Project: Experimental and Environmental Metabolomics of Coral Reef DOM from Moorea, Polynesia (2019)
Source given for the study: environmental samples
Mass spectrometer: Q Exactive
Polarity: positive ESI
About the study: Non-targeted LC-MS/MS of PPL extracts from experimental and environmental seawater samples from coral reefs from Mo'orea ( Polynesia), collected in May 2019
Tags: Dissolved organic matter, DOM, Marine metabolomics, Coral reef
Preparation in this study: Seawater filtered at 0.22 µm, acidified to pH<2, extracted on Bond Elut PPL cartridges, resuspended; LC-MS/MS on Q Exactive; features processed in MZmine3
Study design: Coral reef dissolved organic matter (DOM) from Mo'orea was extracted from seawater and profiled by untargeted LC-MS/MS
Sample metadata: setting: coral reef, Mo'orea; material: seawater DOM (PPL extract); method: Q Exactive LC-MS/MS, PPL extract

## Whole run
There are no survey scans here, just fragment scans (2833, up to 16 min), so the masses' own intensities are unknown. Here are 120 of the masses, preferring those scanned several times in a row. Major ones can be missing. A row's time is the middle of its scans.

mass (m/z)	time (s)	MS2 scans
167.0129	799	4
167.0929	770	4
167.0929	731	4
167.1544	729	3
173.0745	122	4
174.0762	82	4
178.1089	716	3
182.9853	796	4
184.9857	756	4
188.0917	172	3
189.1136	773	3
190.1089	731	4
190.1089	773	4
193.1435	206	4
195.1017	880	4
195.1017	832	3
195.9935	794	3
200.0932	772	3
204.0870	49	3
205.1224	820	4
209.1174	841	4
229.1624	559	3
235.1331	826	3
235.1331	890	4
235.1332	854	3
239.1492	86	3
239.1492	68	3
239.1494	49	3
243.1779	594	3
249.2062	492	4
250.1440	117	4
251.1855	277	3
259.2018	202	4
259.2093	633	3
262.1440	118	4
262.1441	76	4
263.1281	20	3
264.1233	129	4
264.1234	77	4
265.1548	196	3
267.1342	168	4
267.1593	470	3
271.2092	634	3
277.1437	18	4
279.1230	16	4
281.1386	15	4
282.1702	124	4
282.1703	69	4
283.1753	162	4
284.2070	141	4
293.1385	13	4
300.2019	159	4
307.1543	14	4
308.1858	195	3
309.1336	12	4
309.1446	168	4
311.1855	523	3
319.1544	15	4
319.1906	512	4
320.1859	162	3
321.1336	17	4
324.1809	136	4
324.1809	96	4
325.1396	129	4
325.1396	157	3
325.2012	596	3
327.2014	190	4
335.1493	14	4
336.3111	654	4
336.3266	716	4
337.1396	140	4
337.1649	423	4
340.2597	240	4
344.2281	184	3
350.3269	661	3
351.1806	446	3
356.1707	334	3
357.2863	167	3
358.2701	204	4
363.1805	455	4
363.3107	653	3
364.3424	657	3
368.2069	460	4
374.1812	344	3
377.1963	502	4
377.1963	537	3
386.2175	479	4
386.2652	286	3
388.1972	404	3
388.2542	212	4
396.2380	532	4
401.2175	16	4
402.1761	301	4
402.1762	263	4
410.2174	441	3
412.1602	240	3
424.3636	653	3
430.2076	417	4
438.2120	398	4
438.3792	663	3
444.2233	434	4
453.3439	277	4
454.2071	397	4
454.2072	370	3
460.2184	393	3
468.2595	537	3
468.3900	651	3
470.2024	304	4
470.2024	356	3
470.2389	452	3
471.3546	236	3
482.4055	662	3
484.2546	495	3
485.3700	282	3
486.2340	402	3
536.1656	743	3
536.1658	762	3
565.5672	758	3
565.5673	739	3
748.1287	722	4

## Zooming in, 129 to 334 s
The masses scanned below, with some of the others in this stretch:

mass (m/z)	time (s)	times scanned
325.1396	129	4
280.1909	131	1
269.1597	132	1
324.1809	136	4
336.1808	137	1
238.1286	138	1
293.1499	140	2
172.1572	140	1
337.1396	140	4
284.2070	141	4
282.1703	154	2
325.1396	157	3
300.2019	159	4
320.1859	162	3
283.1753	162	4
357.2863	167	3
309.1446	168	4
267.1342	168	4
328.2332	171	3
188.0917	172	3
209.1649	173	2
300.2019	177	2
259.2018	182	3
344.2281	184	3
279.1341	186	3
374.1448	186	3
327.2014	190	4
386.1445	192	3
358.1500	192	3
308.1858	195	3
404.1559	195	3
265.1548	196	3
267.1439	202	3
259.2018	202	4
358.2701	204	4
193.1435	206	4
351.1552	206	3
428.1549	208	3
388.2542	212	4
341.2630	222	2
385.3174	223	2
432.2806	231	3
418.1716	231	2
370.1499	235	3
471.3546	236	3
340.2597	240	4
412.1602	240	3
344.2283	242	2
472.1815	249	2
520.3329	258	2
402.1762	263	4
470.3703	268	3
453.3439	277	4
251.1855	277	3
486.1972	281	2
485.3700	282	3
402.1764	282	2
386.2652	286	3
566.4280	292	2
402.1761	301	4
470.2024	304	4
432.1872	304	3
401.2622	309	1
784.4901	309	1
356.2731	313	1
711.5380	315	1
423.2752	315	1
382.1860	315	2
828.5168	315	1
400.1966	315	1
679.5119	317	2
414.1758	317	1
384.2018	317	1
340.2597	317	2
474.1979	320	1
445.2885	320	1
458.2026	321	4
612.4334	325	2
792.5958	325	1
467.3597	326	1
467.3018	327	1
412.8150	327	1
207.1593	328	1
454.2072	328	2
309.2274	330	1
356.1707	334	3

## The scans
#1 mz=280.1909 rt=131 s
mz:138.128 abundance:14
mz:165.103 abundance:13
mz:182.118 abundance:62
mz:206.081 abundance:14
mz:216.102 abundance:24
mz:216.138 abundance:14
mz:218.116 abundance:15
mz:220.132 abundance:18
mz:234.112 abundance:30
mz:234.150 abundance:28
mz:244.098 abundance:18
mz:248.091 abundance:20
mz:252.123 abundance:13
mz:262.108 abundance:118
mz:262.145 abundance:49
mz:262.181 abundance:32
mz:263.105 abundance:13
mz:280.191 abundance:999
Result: Best ion formula, uncertain: C16H26NO3+. Another ion of the same compound would help confirm this.

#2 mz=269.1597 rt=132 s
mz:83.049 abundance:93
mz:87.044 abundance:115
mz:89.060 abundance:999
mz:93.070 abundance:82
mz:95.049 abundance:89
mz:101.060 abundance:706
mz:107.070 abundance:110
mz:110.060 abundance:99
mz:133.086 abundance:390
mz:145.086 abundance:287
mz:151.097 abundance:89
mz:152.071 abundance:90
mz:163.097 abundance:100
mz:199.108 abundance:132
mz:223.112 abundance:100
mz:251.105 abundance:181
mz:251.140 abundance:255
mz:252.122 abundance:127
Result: Low-mass fragments fit 163.097 C7H15O4+, 152.071 C8H10NO2+, 151.097 C6H15O4+, 133.086 C6H13O3+, 110.060 C6H8NO+, 107.070 C4H11O3+, 89.060 C4H9O2+. Often a marker: 133.086 (polyethylene glycol unit), 89.060 (polyethylene glycol unit); isomers are possible. Formula candidates: C11H25O7+ 0.35. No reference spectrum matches.

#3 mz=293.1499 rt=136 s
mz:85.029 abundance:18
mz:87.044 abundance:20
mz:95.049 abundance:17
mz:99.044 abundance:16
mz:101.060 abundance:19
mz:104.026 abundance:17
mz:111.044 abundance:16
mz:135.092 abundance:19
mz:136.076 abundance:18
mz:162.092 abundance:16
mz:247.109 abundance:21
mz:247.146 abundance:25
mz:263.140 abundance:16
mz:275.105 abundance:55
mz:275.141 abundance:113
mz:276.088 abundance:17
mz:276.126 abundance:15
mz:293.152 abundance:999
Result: Neutral losses: CH2O to 263.140, C2H6O to 247.109. Low-mass fragments fit 136.076 C8H10NO+, 135.092 C8H11N2+, 111.044 C6H7O2+, 101.060 C5H9O2+, 99.044 C5H7O2+, 95.049 C6H7O+, 87.044 C4H7O2+, 85.029 C4H5O2+. Often a marker: 136.076 (tyrosine immonium); isomers are possible. No formula scored well. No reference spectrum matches.

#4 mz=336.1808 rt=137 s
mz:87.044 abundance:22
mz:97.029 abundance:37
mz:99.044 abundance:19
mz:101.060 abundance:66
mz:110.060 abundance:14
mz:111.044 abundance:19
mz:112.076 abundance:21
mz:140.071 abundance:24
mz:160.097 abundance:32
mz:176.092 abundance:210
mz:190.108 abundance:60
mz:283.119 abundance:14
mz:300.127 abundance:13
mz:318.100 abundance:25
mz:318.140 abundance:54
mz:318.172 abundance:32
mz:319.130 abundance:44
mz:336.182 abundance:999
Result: Best ion formula, uncertain: C18H26NO5+. This spectrum alone may not be enough to confirm it. Confidence 0.64.
Annotated peaks:
- 336.182: C18H26NO5+ precursor
- 190.108: C8H16NO4+
- 176.092: C7H14NO4+
- 160.097: C7H14NO3+
- 111.044: C6H7O2+
- 101.060: C5H9O2+
- 99.044: C5H7O2+
- 97.029: C5H5O2+
- 87.044: C4H7O2+

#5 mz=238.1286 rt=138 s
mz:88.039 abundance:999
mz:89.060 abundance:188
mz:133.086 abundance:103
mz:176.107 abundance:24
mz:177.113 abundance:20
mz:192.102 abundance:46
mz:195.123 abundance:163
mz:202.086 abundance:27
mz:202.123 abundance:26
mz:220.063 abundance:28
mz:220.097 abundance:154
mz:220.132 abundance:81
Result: Likely 2-[2-[2-(2-hydroxyethoxy)ethoxy]ethoxy]ethyl carbamate, NC(=O)OCCOCCOCCOCCO (C9H19NO6, [M+H]+). Confidence 0.73. Class: Carboxylic acids and derivatives.
Annotated peaks:
- 195.123: C8H19O5+ (HNCO lost)
- 133.086: C6H13O3+
- 89.060: C4H9O2+
- 88.039: C3H6NO2+
Candidates for C9H19NO6 [M+H]+, with the chance of each:
- 73% 2-[2-[2-(2-hydroxyethoxy)ethoxy]ethoxy]ethyl carbamate, NC(=O)OCCOCCOCCOCCO
- 27% other

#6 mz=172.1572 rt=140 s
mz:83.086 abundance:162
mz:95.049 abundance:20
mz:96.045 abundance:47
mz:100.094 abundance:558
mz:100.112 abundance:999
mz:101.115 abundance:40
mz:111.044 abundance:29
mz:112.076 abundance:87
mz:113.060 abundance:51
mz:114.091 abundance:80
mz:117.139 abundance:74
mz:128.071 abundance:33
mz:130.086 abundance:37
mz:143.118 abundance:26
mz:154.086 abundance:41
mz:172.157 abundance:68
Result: Low-mass fragments fit 117.139 C6H17N2+, 114.091 C6H12NO+, 100.112 C6H14N+. No formula scored well. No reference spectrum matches.

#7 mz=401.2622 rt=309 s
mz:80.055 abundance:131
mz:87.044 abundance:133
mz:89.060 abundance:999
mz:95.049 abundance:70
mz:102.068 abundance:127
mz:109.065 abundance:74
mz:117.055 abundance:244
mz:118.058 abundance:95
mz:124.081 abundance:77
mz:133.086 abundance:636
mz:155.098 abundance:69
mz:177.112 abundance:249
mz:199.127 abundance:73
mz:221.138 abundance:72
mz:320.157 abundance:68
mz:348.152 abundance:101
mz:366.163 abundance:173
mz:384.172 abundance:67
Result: Low-mass fragments fit 133.086 C6H13O3+, 117.055 C5H9O3+, 109.065 C7H9O+, 95.049 C6H7O+, 89.060 C4H9O2+, 87.044 C4H7O2+. Often a marker: 133.086 (polyethylene glycol unit), 89.060 (polyethylene glycol unit); isomers are possible. No formula scored well. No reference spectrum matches.

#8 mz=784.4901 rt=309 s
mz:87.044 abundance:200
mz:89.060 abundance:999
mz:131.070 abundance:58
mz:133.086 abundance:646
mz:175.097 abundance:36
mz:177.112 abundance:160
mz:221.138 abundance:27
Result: Likely HO-PEG17-OH, OCCOCCOCCOCCOCCOCCOCCOCCOCCOCCOCCOCCOCCOCCOCCOCCOCCO (C34H70O18, [M+NH4]+). Confidence 0.87. Class: Organooxygen compounds.
Annotated peaks:
- 177.112: C8H17O4+
- 133.086: C6H13O3+
- 131.070: C6H11O3+
- 89.060: C4H9O2+
- 87.044: C4H7O2+
Candidates for C34H70O18 [M+NH4]+, with the chance of each:
- 87% HO-PEG17-OH, OCCOCCOCCOCCOCCOCCOCCOCCOCCOCCOCCOCCOCCOCCOCCOCCOCCO
- 13% other

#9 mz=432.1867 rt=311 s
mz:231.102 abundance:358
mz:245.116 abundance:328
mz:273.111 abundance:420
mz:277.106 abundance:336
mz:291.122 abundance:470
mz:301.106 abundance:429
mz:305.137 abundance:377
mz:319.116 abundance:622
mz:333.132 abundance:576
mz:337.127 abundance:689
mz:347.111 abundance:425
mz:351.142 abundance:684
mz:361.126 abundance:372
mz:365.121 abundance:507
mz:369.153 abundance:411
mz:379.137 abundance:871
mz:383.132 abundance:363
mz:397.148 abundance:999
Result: The ion is C19H30NO10+. Another ion of the same compound would help confirm this.

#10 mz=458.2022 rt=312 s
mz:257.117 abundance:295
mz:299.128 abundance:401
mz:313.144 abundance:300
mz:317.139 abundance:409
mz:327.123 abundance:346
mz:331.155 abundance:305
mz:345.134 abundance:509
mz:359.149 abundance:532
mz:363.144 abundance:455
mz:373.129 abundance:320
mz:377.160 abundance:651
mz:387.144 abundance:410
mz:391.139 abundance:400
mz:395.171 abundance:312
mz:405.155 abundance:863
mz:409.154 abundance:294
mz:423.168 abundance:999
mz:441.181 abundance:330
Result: The ion is C21H32NO10+. Confidence 0.99.
Annotated peaks:
- 405.155: C21H25O8+ (2 H2O + NH3 lost)
- 395.171: C20H27O8+ (CH5NO2 lost)
- 391.139: C20H23O8+
- 387.144: C21H23O7+
- 377.160: C20H25O7+
- 373.129: C20H21O7+
- 363.144: C19H23O7+
- 359.149: C20H23O6+
- 345.134: C19H21O6+
- 331.155: C19H23O5+
- 327.123: C19H19O5+
- 317.139: C18H21O5+
- 313.144: C19H21O4+
- 299.128: C18H19O4+

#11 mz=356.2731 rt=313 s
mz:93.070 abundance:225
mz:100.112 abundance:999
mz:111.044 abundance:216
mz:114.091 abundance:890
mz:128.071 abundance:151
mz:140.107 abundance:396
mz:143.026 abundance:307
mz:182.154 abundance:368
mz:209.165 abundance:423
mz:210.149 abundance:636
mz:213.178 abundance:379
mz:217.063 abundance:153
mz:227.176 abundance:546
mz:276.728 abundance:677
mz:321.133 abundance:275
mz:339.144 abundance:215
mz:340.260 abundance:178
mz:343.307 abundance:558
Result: Low-mass fragments fit 140.107 C8H14NO+, 128.071 C6H10NO2+, 114.091 C6H12NO+, 111.044 C6H7O2+, 100.112 C6H14N+, 93.070 C7H9+. No formula scored well. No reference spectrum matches.

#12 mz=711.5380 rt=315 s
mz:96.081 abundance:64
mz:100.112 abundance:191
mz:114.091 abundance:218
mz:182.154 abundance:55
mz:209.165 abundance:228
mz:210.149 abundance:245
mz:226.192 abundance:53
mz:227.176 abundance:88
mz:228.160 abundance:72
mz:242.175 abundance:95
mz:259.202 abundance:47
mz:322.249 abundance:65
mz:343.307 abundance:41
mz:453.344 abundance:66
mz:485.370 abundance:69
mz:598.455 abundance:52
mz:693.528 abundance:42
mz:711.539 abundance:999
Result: Ion C37H71N6O7+, likely [M+H]+ of C37H70N6O7; structure open. Confidence 0.71.
Annotated peaks:
- 711.539: C37H71N6O7+ precursor
- 693.528: C37H69N6O6+ (H2O lost)
- 598.455: C31H60N5O6+
- 485.370: C25H49N4O5+
- 453.344: C24H45N4O4+
- 343.307: C18H39N4O2+
- 322.249: C18H32N3O2+
- 259.202: C13H27N2O3+
- 242.175: C13H24NO3+
- 228.160: C12H22NO3+
- 227.176: C12H23N2O2+
- 226.192: C12H24N3O+
- 210.149: C12H20NO2+
- 209.165: C12H21N2O+
- 182.154: C11H20NO+
- 114.091: C6H12NO+
- 100.112: C6H14N+
- 96.081: C6H10N+

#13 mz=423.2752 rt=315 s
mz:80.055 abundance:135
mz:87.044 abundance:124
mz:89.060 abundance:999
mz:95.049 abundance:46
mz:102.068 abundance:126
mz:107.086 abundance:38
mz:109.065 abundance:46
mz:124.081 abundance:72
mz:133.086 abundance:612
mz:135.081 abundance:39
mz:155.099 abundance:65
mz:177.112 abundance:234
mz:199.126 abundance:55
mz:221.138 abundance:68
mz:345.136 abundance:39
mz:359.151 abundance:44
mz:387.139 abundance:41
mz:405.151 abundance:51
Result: Low-mass fragments fit 133.086 C6H13O3+, 89.060 C4H9O2+, 87.044 C4H7O2+. Often a marker: 133.086 (polyethylene glycol unit), 89.060 (polyethylene glycol unit); isomers are possible. Formula candidates: C24H39O6+ 0.15. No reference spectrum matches.

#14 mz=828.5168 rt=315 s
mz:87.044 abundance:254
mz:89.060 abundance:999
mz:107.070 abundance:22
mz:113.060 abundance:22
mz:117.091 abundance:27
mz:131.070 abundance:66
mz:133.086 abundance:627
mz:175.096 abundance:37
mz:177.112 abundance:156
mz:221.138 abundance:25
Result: Likely OCCOCCOCCOCCOCCOCCOCCOCCOCCOCCOCCOCCOCCOCCOCCOCCOCCOCCO (C36H74O19, [M+NH4]+). Confidence 0.70. Class: Organooxygen compounds.
Annotated peaks:
- 177.112: C8H17O4+
- 133.086: C6H13O3+
- 131.070: C6H11O3+
- 89.060: C4H9O2+
- 87.044: C4H7O2+
Candidates for C36H74O19 [M+NH4]+, with the chance of each:
- 70% OCCOCCOCCOCCOCCOCCOCCOCCOCCOCCOCCOCCOCCOCCOCCOCCOCCOCCO
- 30% other

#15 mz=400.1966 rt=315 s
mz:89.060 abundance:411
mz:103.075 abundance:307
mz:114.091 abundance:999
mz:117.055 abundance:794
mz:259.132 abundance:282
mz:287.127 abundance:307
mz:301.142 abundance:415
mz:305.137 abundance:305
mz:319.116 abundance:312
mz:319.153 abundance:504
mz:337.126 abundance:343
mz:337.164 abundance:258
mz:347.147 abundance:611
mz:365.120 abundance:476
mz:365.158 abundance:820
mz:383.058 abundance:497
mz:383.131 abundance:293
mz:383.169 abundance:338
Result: The ion is C19H30NO8+. A better scan would help confirm this.

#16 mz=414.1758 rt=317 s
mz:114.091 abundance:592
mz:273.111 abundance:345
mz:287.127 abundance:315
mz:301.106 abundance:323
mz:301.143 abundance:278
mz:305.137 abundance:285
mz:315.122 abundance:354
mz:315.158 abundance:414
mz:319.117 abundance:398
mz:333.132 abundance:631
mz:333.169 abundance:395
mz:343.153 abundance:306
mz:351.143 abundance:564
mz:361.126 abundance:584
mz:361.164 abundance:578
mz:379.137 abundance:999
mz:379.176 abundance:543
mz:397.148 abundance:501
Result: The ion is C19H28NO9+.

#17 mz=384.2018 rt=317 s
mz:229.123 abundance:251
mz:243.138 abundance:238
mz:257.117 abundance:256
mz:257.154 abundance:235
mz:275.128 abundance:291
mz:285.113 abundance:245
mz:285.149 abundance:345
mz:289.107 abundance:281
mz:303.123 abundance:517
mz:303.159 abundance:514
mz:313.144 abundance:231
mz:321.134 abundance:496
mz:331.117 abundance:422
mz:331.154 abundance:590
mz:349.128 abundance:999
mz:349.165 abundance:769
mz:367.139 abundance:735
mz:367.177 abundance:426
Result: Ion C19H30NO7+, likely [M+NH4]+ of C19H26O7; structure open. Confidence 0.99.
Annotated peaks:
- 367.177: C19H27O7+ (NH3 lost)
- 349.165: C19H25O6+ (H2O + NH3 lost)
- 331.154: C19H23O5+ (2 H2O + NH3 lost)
- 321.134: C17H21O6+
- 313.144: C19H21O4+
- 303.159: C18H23O4+
- 303.123: C17H19O5+
- 289.107: C16H17O5+
- 285.149: C18H21O3+
- 285.113: C17H17O4+
- 275.128: C16H19O4+
- 257.154: C17H21O2+
- 257.117: C16H17O3+
- 243.138: C16H19O2+

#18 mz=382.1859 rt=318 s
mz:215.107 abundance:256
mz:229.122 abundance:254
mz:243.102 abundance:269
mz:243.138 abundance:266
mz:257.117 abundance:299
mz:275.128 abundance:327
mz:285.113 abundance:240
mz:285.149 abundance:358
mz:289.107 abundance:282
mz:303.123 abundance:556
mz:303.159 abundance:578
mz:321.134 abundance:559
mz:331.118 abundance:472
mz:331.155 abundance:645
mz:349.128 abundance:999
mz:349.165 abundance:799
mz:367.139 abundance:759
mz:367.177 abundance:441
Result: Best ion formula, uncertain: C19H28NO7+. Confidence 0.85.
Annotated peaks:
- 321.134: C17H21O6+ (C2H7NO lost)
- 303.159: C18H23O4+ (CH5NO3 lost)
- 303.123: C17H19O5+
- 289.107: C16H17O5+
- 285.149: C18H21O3+
- 285.113: C17H17O4+
- 275.128: C16H19O4+
- 257.117: C16H17O3+
- 243.138: C16H19O2+
- 229.122: C15H17O2+
- 215.107: C14H15O2+

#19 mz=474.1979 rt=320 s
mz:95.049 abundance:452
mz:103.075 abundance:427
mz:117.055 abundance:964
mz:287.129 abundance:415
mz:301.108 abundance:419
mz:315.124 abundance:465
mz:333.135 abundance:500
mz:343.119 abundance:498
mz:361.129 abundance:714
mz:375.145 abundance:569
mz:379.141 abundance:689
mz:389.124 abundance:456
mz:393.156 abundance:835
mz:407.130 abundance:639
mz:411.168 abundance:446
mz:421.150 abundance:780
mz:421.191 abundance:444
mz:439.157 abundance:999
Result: Ion C21H32NO11+, likely [M+NH4]+ of C21H28O11; structure open. Confidence 0.79.
Annotated peaks:
- 421.150: C21H25O9+ (2 H2O + NH3 lost)
- 393.156: C20H25O8+
- 389.124: C20H21O8+
- 375.145: C20H23O7+
- 361.129: C19H21O7+
- 343.119: C19H19O6+
- 333.135: C18H21O6+
- 315.124: C18H19O5+
- 117.055: C5H9O3+
- 103.075: C5H11O2+
- 95.049: C6H7O+

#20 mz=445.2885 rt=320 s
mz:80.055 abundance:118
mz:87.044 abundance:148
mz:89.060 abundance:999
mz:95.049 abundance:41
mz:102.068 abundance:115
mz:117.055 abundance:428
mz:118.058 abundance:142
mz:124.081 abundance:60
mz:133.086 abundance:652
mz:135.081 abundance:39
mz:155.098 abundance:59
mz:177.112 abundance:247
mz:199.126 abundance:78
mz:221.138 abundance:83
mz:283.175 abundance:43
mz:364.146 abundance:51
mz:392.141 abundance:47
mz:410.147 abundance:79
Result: Low-mass fragments fit 133.086 C6H13O3+, 117.055 C5H9O3+, 89.060 C4H9O2+, 87.044 C4H7O2+. Often a marker: 133.086 (polyethylene glycol unit), 89.060 (polyethylene glycol unit); isomers are possible. No formula scored well. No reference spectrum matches.

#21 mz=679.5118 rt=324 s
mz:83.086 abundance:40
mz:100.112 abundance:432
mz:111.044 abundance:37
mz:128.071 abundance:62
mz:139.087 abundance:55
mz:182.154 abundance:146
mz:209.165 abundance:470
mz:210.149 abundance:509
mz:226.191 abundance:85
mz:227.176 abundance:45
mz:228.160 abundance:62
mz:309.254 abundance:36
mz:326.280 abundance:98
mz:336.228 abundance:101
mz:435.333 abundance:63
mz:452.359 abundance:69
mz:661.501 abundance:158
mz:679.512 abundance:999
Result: [M+H]+ of C36H66N6O6; a weak lead is O=C1CCCCC(=O)NCCCCCCNC(=O)CCCCC(=O)NCCCCCCNC(=O)CCCCC(=O)NCCCCCCN1 or something close to it. Confidence 0.51. Class: Lactams.
Annotated peaks:
- 679.512: C36H67N6O6+ precursor
- 661.501: C36H65N6O5+ (H2O lost)
- 452.359: C24H46N5O3+
- 435.333: C24H43N4O3+
- 336.228: C18H30N3O3+
- 326.280: C18H36N3O2+
- 309.254: C18H33N2O2+
- 228.160: C12H22NO3+
- 227.176: C12H23N2O2+
- 226.191: C12H24N3O+
- 210.149: C12H20NO2+
- 209.165: C12H21N2O+
- 182.154: C11H20NO+
- 139.087: C7H11N2O+
- 128.071: C6H10NO2+
- 111.044: C6H7O2+
- 100.112: C6H14N+
- 83.086: C6H11+
Candidates for C36H66N6O6 [M+H]+, with the chance of each:
- 35% O=C1CCCCC(=O)NCCCCCCNC(=O)CCCCC(=O)NCCCCCCNC(=O)CCCCC(=O)NCCCCCCN1
- 65% other

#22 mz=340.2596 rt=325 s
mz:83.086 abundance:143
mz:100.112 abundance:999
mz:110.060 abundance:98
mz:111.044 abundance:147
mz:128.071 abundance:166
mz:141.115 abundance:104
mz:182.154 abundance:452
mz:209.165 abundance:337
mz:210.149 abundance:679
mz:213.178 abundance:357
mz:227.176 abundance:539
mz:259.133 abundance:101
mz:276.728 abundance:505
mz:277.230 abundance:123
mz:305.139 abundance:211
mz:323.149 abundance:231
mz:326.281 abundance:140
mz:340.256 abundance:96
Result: Best ion formula, uncertain: C18H34N3O3+. Confidence 0.50.
Annotated peaks:
- 227.176: C12H23N2O2+
- 210.149: C12H20NO2+
- 209.165: C12H21N2O+
- 182.154: C11H20NO+
- 128.071: C6H10NO2+
- 111.044: C6H7O2+
- 110.060: C6H8NO+
- 100.112: C6H14N+
- 83.086: C6H11+

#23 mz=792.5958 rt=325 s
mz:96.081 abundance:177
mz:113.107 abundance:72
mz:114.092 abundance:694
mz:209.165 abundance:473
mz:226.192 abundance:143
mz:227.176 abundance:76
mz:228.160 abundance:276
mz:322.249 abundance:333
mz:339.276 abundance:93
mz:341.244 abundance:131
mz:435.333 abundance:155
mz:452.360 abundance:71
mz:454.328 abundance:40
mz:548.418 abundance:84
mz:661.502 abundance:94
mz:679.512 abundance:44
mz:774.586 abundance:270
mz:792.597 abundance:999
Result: Neutral losses: H2O to 774.586. Low-mass fragments fit 114.092 C6H12NO+, 113.107 C6H13N2+, 96.081 C6H10N+. No formula scored well. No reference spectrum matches.

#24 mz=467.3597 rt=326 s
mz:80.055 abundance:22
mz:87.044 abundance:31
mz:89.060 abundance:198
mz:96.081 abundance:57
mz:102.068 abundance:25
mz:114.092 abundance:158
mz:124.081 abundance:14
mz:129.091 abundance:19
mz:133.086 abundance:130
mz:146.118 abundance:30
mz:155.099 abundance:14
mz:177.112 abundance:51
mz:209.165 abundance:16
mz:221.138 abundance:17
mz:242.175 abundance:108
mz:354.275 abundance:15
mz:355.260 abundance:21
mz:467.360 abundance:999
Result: Best ion formula, uncertain: C25H47N4O4+. Confidence 0.56.
Annotated peaks:
- 467.360: C25H47N4O4+ precursor
- 355.260: C19H35N2O4+
- 354.275: C19H36N3O3+
- 242.175: C13H24NO3+
- 209.165: C12H21N2O+
- 146.118: C7H16NO2+
- 129.091: C7H13O2+
- 114.092: C6H12NO+
- 96.081: C6H10N+
- 87.044: C4H7O2+

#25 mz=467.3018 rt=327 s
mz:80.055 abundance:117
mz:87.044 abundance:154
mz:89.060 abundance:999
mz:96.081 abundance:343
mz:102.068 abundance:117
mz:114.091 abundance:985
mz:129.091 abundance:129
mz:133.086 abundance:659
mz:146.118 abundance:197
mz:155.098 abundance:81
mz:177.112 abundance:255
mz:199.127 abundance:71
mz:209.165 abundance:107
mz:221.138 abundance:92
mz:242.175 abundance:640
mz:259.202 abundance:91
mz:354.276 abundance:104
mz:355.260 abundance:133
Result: Low-mass fragments fit 146.118 C7H16NO2+, 133.086 C6H13O3+, 129.091 C7H13O2+, 114.091 C6H12NO+, 96.081 C6H10N+, 89.060 C4H9O2+, 87.044 C4H7O2+. Often a marker: 133.086 (polyethylene glycol unit), 89.060 (polyethylene glycol unit); isomers are possible. No formula scored well. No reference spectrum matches.

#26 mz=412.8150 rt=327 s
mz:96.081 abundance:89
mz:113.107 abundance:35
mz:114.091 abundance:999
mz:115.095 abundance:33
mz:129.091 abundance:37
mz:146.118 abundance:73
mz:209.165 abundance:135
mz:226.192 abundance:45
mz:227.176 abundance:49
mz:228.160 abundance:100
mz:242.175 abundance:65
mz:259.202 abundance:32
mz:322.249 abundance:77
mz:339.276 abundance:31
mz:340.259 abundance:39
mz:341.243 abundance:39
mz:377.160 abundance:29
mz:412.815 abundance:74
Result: Low-mass fragments fit 146.118 C7H16NO2+, 114.091 C6H12NO+, 96.081 C6H10N+. No formula scored well. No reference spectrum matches.

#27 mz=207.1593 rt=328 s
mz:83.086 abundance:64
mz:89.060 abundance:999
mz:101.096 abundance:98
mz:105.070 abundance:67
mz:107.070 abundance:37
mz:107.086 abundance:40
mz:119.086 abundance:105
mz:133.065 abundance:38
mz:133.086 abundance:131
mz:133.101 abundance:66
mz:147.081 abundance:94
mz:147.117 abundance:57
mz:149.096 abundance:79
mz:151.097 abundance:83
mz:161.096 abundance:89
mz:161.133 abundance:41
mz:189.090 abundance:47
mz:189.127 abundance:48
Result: [M+H]+ of C10H22O4; a weak lead is Triethylene glycol monobutyl ether, CCCCOCCOCCOCCO or something close to it. Confidence 0.63. Class: Organooxygen compounds.
Annotated peaks:
- 151.097: C6H15O4+ (C4H8 lost)
- 133.086: C6H13O3+ (C4H10O lost)
- 119.086: C9H11+
- 107.086: C8H11+
- 105.070: C8H9+
- 101.096: C6H13O+
- 89.060: C4H9O2+
- 83.086: C6H11+

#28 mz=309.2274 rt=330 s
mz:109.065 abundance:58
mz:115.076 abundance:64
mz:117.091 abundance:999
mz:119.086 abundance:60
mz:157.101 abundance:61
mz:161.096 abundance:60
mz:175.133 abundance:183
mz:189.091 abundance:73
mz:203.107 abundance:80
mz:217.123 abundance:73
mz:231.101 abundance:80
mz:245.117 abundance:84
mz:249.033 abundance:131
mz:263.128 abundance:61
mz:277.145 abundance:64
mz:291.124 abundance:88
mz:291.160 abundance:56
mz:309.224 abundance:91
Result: [M+H]+ of C15H32O6; a weak lead is PPG (5), CC(O)COC(C)COC(C)COC(C)COC(C)CO or something close to it. Confidence 0.56.
Annotated peaks:
- 309.224: C15H33O6+ precursor
- 175.133: C9H19O3+
- 161.096: C11H13O+
- 157.101: C12H13+
- 119.086: C9H11+
- 117.091: C6H13O2+
- 115.076: C6H11O2+
- 109.065: C7H9O+

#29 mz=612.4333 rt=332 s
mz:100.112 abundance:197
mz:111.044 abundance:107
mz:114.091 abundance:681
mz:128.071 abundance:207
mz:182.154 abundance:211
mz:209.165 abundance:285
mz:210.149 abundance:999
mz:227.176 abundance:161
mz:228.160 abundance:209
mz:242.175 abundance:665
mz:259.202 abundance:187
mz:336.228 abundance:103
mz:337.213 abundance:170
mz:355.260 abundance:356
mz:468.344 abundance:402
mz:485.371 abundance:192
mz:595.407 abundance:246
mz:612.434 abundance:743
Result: Ion C31H58N5O7+, likely [M+H]+ of C31H57N5O7; structure open. Confidence 0.83. Class: Fatty Acyls.
Annotated peaks:
- 612.434: C31H58N5O7+ precursor
- 595.407: C31H55N4O7+ (NH3 lost)
- 485.371: C25H49N4O5+
- 468.344: C25H46N3O5+
- 355.260: C19H35N2O4+
- 337.213: C18H29N2O4+
- 336.228: C18H30N3O3+
- 259.202: C13H27N2O3+
- 242.175: C13H24NO3+
- 228.160: C12H22NO3+
- 227.176: C12H23N2O2+
- 210.149: C12H20NO2+
- 209.165: C12H21N2O+
- 182.154: C11H20NO+
- 128.071: C6H10NO2+
- 114.091: C6H12NO+
- 111.044: C6H7O2+
- 100.112: C6H14N+

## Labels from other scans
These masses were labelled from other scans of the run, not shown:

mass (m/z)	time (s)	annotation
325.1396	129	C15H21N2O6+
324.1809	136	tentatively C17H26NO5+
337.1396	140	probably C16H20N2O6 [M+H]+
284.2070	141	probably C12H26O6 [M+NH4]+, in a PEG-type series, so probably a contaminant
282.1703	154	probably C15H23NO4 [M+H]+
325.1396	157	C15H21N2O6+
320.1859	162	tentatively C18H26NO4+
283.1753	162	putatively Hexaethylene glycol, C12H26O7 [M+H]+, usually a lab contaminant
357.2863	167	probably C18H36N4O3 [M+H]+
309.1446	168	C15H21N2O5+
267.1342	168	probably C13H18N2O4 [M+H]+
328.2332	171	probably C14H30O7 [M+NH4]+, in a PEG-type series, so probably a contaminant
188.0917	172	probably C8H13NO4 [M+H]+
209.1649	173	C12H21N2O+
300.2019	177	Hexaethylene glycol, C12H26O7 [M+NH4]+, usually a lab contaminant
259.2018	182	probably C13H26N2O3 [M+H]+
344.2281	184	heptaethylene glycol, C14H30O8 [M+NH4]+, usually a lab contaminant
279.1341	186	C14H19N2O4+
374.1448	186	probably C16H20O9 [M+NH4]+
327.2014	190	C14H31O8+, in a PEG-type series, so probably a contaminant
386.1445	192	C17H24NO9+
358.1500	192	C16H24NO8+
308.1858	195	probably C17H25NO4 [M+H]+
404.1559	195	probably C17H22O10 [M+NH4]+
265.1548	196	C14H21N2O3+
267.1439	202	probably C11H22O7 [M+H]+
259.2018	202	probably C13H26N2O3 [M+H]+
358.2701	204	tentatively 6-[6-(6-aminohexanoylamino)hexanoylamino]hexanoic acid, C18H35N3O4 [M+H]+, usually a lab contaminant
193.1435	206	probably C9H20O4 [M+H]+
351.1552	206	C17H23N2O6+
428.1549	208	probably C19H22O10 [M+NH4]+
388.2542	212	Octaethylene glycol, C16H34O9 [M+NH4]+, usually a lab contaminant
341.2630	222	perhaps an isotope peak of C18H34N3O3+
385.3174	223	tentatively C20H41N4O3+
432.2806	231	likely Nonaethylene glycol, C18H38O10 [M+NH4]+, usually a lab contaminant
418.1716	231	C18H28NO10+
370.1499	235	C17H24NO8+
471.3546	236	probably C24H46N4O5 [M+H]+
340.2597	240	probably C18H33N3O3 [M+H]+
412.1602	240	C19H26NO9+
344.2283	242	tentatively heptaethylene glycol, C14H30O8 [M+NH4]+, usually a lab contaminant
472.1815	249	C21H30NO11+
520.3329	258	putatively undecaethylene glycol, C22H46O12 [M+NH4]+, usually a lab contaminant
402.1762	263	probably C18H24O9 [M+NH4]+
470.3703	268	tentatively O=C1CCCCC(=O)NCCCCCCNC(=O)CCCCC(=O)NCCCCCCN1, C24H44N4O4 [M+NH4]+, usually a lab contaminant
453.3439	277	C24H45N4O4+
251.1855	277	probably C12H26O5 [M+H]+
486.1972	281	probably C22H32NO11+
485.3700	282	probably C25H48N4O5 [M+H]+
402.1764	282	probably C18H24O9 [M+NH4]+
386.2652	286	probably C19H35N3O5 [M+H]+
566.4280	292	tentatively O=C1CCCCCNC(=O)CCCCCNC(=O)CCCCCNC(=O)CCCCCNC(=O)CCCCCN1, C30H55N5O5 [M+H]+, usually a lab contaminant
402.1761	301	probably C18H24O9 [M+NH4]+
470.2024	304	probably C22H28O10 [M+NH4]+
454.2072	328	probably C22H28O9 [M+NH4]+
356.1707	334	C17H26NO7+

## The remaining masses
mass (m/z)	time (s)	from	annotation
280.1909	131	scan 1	tentatively C16H26NO3+
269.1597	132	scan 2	unassigned
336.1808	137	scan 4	tentatively C18H26NO5+
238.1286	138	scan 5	likely 2-[2-[2-(2-hydroxyethoxy)ethoxy]ethoxy]ethyl carbamate, C9H19NO6 [M+H]+, usually a lab contaminant
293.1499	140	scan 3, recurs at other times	unassigned (perhaps background, or a peak's tail)
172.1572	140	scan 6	unassigned
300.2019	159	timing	probably [M+NH4]+ of the molecule that gives 283.1753 (putatively Hexaethylene glycol), usually a lab contaminant
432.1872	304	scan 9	probably C19H30NO10+
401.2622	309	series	probably a PEG-type polymer or detergent, in a series 44.026 Da apart in neutral mass
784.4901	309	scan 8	likely HO-PEG17-OH, C34H70O18 [M+NH4]+, usually a lab contaminant
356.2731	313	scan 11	unassigned
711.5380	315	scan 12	probably C37H70N6O7 [M+H]+
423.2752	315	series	probably a PEG-type polymer or detergent, in a series 44.026 Da apart in neutral mass
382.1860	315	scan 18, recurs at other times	tentatively C19H28NO7+ (perhaps background, or a peak's tail)
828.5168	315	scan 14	likely OCCOCCOCCOCCOCCOCCOCCOCCOCCOCCOCCOCCOCCOCCOCCOCCOCCOCCO, C36H74O19 [M+NH4]+, usually a lab contaminant
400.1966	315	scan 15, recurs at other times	probably C19H30NO8+ (perhaps background, or a peak's tail)
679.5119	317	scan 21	tentatively O=C1CCCCC(=O)NCCCCCCNC(=O)CCCCC(=O)NCCCCCCNC(=O)CCCCC(=O)NCCCCCCN1 or an isomer, C36H66N6O6 [M+H]+, usually a lab contaminant
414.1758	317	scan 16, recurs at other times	probably C19H28NO9+ (perhaps background, or a peak's tail)
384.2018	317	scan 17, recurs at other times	probably C19H26O7 [M+NH4]+ (perhaps background, or a peak's tail)
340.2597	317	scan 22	tentatively C18H34N3O3+
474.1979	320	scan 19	probably C21H28O11 [M+NH4]+
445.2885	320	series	probably a PEG-type polymer or detergent, in a series 44.026 Da apart in neutral mass
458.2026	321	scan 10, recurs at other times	C21H32NO10+ (perhaps background, or a peak's tail)
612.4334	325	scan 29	probably C31H57N5O7 [M+H]+
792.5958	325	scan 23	unassigned
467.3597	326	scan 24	tentatively C25H47N4O4+
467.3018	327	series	probably a PEG-type polymer or detergent, in a series 44.026 Da apart in neutral mass
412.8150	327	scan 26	unassigned
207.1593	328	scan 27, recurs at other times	tentatively Triethylene glycol monobutyl ether or an isomer, C10H22O4 [M+H]+, usually a lab contaminant (perhaps background, or a peak's tail)
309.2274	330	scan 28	tentatively PPG (5) or an isomer, C15H32O6 [M+H]+, usually a lab contaminant

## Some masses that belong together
- At 162 s, 2 masses probably come from one molecule, putatively Hexaethylene glycol (C12H26O7), usually a lab contaminant: 283.1753 [M+H]+ and 300.2019 [M+NH4]+.